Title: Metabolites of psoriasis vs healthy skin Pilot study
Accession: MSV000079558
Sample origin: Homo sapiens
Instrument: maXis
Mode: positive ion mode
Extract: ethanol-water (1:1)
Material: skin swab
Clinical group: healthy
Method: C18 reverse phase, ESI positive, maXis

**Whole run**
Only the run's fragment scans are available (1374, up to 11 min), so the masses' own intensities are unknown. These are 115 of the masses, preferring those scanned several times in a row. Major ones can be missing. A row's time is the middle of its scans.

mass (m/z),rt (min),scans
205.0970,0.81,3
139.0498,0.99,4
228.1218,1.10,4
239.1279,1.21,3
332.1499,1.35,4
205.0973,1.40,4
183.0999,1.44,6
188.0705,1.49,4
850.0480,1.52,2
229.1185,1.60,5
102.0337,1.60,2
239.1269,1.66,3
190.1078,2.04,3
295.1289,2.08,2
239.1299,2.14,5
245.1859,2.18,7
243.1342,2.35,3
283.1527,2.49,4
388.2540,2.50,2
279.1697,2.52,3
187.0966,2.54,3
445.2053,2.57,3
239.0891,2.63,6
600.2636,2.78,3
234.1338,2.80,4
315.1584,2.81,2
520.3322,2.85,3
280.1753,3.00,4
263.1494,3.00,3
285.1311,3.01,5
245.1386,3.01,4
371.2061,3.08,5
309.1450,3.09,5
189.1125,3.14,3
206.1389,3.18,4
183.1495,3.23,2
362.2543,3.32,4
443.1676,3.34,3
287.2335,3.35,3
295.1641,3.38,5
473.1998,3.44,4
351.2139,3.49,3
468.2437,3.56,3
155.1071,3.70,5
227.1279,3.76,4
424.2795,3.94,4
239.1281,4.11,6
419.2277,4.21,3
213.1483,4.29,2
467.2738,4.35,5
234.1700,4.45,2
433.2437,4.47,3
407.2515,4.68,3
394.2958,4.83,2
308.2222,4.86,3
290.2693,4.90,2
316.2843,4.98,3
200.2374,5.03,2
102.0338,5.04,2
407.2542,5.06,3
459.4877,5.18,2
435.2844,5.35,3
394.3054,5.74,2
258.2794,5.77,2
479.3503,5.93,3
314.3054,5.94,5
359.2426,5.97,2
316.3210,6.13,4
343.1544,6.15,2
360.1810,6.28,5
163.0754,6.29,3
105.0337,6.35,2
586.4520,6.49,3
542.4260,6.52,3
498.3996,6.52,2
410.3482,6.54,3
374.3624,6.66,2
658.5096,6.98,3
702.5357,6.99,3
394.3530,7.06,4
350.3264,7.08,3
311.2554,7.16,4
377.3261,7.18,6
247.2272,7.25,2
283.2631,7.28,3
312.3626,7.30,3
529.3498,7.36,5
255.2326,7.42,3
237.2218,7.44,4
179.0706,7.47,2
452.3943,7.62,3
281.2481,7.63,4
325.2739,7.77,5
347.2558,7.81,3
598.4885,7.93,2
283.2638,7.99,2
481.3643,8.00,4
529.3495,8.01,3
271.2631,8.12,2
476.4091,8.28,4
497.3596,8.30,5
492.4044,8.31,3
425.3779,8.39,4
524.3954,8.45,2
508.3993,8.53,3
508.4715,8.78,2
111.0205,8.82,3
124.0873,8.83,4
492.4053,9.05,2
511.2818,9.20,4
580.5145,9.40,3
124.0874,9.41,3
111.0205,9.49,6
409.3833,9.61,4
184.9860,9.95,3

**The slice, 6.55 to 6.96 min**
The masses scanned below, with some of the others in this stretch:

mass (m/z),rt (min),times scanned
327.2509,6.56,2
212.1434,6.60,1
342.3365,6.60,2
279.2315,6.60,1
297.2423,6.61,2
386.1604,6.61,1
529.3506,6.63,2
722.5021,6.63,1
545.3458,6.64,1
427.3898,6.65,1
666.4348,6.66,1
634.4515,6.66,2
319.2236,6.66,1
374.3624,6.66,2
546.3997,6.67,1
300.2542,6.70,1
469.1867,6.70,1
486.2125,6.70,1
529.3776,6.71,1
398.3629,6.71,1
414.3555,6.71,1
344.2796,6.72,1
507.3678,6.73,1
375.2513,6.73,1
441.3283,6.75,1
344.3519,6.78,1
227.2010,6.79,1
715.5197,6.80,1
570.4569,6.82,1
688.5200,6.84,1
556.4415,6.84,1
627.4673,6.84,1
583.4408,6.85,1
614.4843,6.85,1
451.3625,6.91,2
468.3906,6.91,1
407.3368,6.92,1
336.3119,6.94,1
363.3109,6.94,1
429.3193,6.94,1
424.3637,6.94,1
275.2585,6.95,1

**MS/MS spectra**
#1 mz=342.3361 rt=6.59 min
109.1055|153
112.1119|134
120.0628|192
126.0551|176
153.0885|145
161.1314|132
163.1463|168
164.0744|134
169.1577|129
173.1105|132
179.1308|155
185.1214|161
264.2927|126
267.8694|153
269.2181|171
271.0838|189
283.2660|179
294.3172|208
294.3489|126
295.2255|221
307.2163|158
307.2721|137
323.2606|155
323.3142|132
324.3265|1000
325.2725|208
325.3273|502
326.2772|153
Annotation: Ion formula probably C21H44NO2+. This scan alone may not settle the call. Much of the strong signal is not assigned to this ion.

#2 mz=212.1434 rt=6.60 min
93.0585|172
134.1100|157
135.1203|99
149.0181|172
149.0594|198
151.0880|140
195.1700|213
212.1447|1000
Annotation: Ion formula probably C15H18N+. This scan alone may not settle the call.

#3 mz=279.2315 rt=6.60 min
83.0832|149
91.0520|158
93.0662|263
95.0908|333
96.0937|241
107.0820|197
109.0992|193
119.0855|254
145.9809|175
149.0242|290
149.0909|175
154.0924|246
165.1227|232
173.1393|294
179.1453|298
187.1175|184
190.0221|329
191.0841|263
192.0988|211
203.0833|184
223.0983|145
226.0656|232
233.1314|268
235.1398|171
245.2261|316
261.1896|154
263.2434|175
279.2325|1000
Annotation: Ion formula probably C18H31O2+. This scan alone may not settle the call. Much of the strong signal is not assigned to this ion.

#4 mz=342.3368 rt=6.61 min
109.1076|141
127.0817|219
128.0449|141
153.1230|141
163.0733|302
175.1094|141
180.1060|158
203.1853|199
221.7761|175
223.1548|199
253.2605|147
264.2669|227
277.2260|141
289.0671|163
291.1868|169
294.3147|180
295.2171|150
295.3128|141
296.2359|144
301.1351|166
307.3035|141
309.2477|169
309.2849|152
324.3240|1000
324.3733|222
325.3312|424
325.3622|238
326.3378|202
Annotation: Ion formula probably C21H44NO2+. Much of the strong signal is not assigned to this ion.

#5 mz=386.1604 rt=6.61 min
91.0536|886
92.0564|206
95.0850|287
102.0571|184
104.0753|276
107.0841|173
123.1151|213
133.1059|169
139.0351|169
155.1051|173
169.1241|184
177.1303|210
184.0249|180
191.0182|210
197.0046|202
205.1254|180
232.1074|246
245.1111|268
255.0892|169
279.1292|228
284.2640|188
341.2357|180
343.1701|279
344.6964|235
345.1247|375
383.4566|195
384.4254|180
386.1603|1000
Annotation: Fragments with one fitting formula: 95.0850 C7H11+, 91.0536 C7H7+. Possible markers: 91.0536 (benzyl or tropylium).

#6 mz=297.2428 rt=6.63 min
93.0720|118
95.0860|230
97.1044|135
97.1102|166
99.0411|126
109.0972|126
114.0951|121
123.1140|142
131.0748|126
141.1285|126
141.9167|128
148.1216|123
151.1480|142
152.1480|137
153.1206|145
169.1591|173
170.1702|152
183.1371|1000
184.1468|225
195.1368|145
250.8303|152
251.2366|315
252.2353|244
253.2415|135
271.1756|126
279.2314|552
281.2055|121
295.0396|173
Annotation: Composition C18H33O3+; not identified further. Much of the strong signal is not assigned to this ion.

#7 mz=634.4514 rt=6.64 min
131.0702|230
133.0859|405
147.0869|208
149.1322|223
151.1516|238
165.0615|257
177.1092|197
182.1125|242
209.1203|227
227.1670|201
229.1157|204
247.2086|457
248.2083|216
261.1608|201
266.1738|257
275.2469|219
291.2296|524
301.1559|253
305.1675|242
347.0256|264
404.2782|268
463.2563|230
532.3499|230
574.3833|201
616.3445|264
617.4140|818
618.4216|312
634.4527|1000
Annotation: Fragments with one fitting formula: 149.1322 C11H17+, 133.0859 C6H13O3+, 131.0702 C6H11O3+. Possible markers: 133.0859 (polyethylene glycol unit).

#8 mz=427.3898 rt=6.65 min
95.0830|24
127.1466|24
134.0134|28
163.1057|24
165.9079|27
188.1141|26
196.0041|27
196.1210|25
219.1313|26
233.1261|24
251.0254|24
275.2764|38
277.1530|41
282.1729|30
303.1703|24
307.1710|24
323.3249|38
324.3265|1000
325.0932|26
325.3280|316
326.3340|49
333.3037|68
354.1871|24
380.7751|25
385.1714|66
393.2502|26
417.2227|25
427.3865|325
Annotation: Ion formula probably C25H51N2O3+. This scan alone may not settle the call.
Peaks: 324.3265 C21H42NO+; 427.3865 C25H51N2O3+ precursor
Candidates for C25H50N2O3 [M+H]+, with the chance of each: 16% carboxymethyl-dimethyl-[3-(octadecanoylamino)propyl]azanium, CCCCCCCCCCCCCCCCCC(=O)NCCC[N+](C)(C)CC(=O)[O-]; 3% CC(C)CCCCCCCCCCCCCCC(=O)NCCC[N+](C)(C)CC(=O)[O-]; 81% none of these

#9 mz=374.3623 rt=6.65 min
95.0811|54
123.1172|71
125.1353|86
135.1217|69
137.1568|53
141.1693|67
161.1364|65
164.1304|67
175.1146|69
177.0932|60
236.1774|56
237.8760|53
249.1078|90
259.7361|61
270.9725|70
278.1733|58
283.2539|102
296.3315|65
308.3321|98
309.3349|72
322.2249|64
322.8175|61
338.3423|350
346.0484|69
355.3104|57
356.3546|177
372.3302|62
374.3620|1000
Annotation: Ion formula probably C22H48NO3+. This scan alone may not settle the call.

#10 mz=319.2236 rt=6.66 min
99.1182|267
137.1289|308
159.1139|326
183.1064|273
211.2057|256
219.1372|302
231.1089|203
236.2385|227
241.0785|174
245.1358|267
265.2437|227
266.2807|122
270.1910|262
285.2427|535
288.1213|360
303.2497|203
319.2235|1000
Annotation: Ion formula probably C18H32NaO3+. This ion alone may not settle the call. Much of the strong signal is not assigned to this ion.

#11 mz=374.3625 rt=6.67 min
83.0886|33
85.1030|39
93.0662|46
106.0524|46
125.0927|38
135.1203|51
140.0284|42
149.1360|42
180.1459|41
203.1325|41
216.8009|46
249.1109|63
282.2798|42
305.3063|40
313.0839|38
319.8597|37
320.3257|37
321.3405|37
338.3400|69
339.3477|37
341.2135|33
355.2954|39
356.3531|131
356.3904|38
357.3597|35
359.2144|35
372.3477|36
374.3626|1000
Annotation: Ion formula probably C22H48NO3+.

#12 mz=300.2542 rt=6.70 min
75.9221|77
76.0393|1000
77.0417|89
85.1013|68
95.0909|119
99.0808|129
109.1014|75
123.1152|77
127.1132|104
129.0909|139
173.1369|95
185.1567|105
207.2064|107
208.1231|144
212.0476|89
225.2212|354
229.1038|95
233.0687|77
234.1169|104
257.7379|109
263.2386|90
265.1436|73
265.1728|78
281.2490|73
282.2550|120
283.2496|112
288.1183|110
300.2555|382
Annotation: [M+H]+ of C17H33NO3; a weak lead is Gly-C15:0, CCCCCCCCCCCCCCC(=O)NCC(=O)O or something close to it. Likely class: Carboxylic acids and derivatives.
Peaks: 76.0393 C2H6NO2+; 85.1013 C6H13+; 99.0808 C6H11O+; 109.1014 C8H13+; 129.0909 C7H13O2+; 225.2212 C15H29O+; 300.2555 C17H34NO3+ precursor

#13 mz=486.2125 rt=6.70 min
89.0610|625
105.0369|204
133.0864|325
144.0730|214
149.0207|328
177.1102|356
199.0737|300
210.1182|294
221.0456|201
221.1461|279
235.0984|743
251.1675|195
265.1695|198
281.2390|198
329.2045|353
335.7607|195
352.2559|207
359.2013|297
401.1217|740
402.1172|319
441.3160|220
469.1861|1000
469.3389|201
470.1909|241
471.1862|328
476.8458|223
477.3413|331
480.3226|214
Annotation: Ion formula probably C26H32NO8+.

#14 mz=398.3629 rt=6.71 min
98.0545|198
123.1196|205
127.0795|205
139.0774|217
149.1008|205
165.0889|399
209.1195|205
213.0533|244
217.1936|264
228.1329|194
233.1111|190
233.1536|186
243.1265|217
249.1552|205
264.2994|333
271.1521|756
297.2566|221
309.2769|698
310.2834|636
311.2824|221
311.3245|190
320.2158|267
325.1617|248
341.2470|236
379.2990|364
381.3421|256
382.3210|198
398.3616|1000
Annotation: Ion formula probably C24H48NO3+. This scan alone may not settle the call. Much of the strong signal is not assigned to this ion.

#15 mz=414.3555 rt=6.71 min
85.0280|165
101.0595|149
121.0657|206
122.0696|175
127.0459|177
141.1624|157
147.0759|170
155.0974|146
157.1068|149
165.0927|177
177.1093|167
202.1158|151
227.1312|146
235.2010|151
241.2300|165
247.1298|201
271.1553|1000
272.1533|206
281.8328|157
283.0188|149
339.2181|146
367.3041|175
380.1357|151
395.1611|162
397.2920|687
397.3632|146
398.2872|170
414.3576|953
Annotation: Fragments with one fitting formula: 147.0759 C5H11N2O3+, 101.0595 C5H9O2+, 85.0280 C4H5O2+.

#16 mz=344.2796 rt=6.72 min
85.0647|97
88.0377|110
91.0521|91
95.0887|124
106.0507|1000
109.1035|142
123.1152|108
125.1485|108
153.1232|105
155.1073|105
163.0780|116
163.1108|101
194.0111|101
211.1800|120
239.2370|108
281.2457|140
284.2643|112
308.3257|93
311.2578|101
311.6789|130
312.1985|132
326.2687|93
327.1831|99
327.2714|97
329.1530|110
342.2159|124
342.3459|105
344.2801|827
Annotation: Composition C19H38NO4+; not identified further.

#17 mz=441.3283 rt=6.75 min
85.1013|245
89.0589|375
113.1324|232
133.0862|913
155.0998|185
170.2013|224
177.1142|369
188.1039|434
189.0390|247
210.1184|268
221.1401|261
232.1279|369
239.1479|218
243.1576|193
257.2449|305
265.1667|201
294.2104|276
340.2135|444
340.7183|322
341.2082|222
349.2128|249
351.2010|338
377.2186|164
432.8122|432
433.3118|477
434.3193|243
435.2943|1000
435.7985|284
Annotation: Fragments with one fitting formula: 133.0862 C6H13O3+, 113.1324 C8H17+, 85.1013 C6H13+. Possible markers: 133.0862 (polyethylene glycol unit).

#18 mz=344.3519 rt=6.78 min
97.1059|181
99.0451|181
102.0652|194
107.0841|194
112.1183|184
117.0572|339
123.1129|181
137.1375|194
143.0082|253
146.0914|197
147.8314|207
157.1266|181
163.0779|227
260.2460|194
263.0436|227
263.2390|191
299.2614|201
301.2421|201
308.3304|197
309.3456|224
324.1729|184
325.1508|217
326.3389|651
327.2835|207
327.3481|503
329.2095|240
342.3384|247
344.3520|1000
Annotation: Ion formula probably C21H46NO2+. This scan alone may not settle the call. Much of the strong signal is not assigned to this ion.

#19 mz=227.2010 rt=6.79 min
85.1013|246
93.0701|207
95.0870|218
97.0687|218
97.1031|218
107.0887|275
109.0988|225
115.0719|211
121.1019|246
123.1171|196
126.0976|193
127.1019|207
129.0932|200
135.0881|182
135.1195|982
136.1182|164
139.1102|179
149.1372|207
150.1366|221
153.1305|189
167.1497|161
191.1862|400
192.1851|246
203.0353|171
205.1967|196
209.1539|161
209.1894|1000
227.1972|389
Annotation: Composition C14H27O2+; not identified further. Much of the strong signal is not assigned to this ion.

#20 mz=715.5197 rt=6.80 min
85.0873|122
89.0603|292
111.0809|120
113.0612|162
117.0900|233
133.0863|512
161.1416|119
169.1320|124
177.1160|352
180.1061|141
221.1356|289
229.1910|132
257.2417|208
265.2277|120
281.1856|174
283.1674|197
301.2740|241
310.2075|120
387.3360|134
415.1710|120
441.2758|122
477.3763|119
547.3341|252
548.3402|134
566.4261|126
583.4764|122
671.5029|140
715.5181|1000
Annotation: Ion formula probably C36H75O13+. This ion alone may not settle the call.

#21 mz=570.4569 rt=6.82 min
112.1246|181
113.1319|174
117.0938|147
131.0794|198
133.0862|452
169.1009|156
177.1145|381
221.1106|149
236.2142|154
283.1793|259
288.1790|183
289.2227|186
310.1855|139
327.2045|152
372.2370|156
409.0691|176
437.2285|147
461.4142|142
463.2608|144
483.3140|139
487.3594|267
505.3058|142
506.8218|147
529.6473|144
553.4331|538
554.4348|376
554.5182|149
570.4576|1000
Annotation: Fragments with one fitting formula: 169.1009 C13H13+, 133.0862 C6H13O3+, 113.1319 C8H17+. Possible markers: 133.0862 (polyethylene glycol unit).

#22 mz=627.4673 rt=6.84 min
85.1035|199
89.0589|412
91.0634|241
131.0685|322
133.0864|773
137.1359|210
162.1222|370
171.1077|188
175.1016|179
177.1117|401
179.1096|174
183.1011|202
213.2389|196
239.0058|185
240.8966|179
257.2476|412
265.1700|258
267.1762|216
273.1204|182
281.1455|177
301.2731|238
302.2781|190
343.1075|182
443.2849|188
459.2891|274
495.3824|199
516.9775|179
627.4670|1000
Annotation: [M+H]+ of C32H66O11; a weak lead is CCCCCCCCCCCCOCCOCCOCCOCCOCCOCCOCCOCCOCCOCCO or something close to it. Much of the strong signal is not assigned to this ion.

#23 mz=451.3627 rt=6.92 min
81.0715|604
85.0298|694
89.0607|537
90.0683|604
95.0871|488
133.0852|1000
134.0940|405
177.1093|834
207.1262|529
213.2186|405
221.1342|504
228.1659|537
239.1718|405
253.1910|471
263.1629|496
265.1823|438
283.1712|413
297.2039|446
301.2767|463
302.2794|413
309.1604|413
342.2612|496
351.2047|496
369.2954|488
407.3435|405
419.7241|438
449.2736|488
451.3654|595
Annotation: Ion formula probably C24H51O7+. This scan alone may not settle the call. Much of the strong signal is not assigned to this ion.

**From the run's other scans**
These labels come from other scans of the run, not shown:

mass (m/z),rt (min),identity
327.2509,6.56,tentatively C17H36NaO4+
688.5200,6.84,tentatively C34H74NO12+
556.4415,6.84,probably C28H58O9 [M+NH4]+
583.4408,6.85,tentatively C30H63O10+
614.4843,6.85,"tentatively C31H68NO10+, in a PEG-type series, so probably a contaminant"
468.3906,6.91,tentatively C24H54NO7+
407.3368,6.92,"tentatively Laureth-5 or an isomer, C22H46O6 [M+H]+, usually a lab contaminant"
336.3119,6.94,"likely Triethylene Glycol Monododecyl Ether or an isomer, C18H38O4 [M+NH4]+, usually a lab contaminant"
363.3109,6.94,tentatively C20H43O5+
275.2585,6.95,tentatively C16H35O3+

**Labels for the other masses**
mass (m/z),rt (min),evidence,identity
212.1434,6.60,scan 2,tentatively C15H18N+
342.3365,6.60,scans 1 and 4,tentatively C21H44NO2+ (the spectrum may be mixed)
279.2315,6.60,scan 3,tentatively C18H31O2+ (the spectrum may be mixed)
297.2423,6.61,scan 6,probably C18H33O3+ (the spectrum may be mixed)
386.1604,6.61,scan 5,unlabelled
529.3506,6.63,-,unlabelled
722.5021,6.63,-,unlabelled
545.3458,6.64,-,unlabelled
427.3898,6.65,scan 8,tentatively C25H51N2O3+
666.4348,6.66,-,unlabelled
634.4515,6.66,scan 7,unlabelled
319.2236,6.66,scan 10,tentatively C18H32NaO3+ (the spectrum may be mixed)
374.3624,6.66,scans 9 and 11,tentatively C22H48NO3+
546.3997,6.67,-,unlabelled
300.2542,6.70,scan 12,"tentatively Gly-C15:0 or an isomer, C17H33NO3 [M+H]+"
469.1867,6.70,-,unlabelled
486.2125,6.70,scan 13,tentatively C26H32NO8+
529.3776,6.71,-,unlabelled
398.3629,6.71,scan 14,tentatively C24H48NO3+ (the spectrum may be mixed)
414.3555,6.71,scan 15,unlabelled
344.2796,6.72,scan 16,probably C19H38NO4+
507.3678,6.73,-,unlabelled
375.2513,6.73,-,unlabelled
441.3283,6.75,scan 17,unlabelled
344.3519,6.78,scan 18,tentatively C21H46NO2+ (the spectrum may be mixed)
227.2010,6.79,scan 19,probably C14H27O2+ (the spectrum may be mixed)
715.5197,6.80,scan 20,tentatively C36H75O13+
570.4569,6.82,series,"likely an ethoxylated polymer, in a series 44.026 Da apart in neutral mass"
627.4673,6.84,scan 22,"tentatively CCCCCCCCCCCCOCCOCCOCCOCCOCCOCCOCCOCCOCCOCCO or an isomer, C32H66O11 [M+H]+ (the spectrum may be mixed), usually a lab contaminant"
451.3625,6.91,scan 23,tentatively C24H51O7+ (the spectrum may be mixed)
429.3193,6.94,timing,"probably [M+Na]+ of the molecule that gives 407.3368 (tentatively Laureth-5 or an isomer), usually a lab contaminant"
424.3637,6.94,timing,"probably [M+NH4]+ of the molecule that gives 407.3368 (tentatively Laureth-5 or an isomer), usually a lab contaminant"

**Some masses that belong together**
- At 6.92 min, 3 masses probably come from one molecule, tentatively Laureth-5 or an isomer (C22H46O6), usually a lab contaminant: 407.3368 [M+H]+, 429.3193 [M+Na]+ and 424.3637 [M+NH4]+.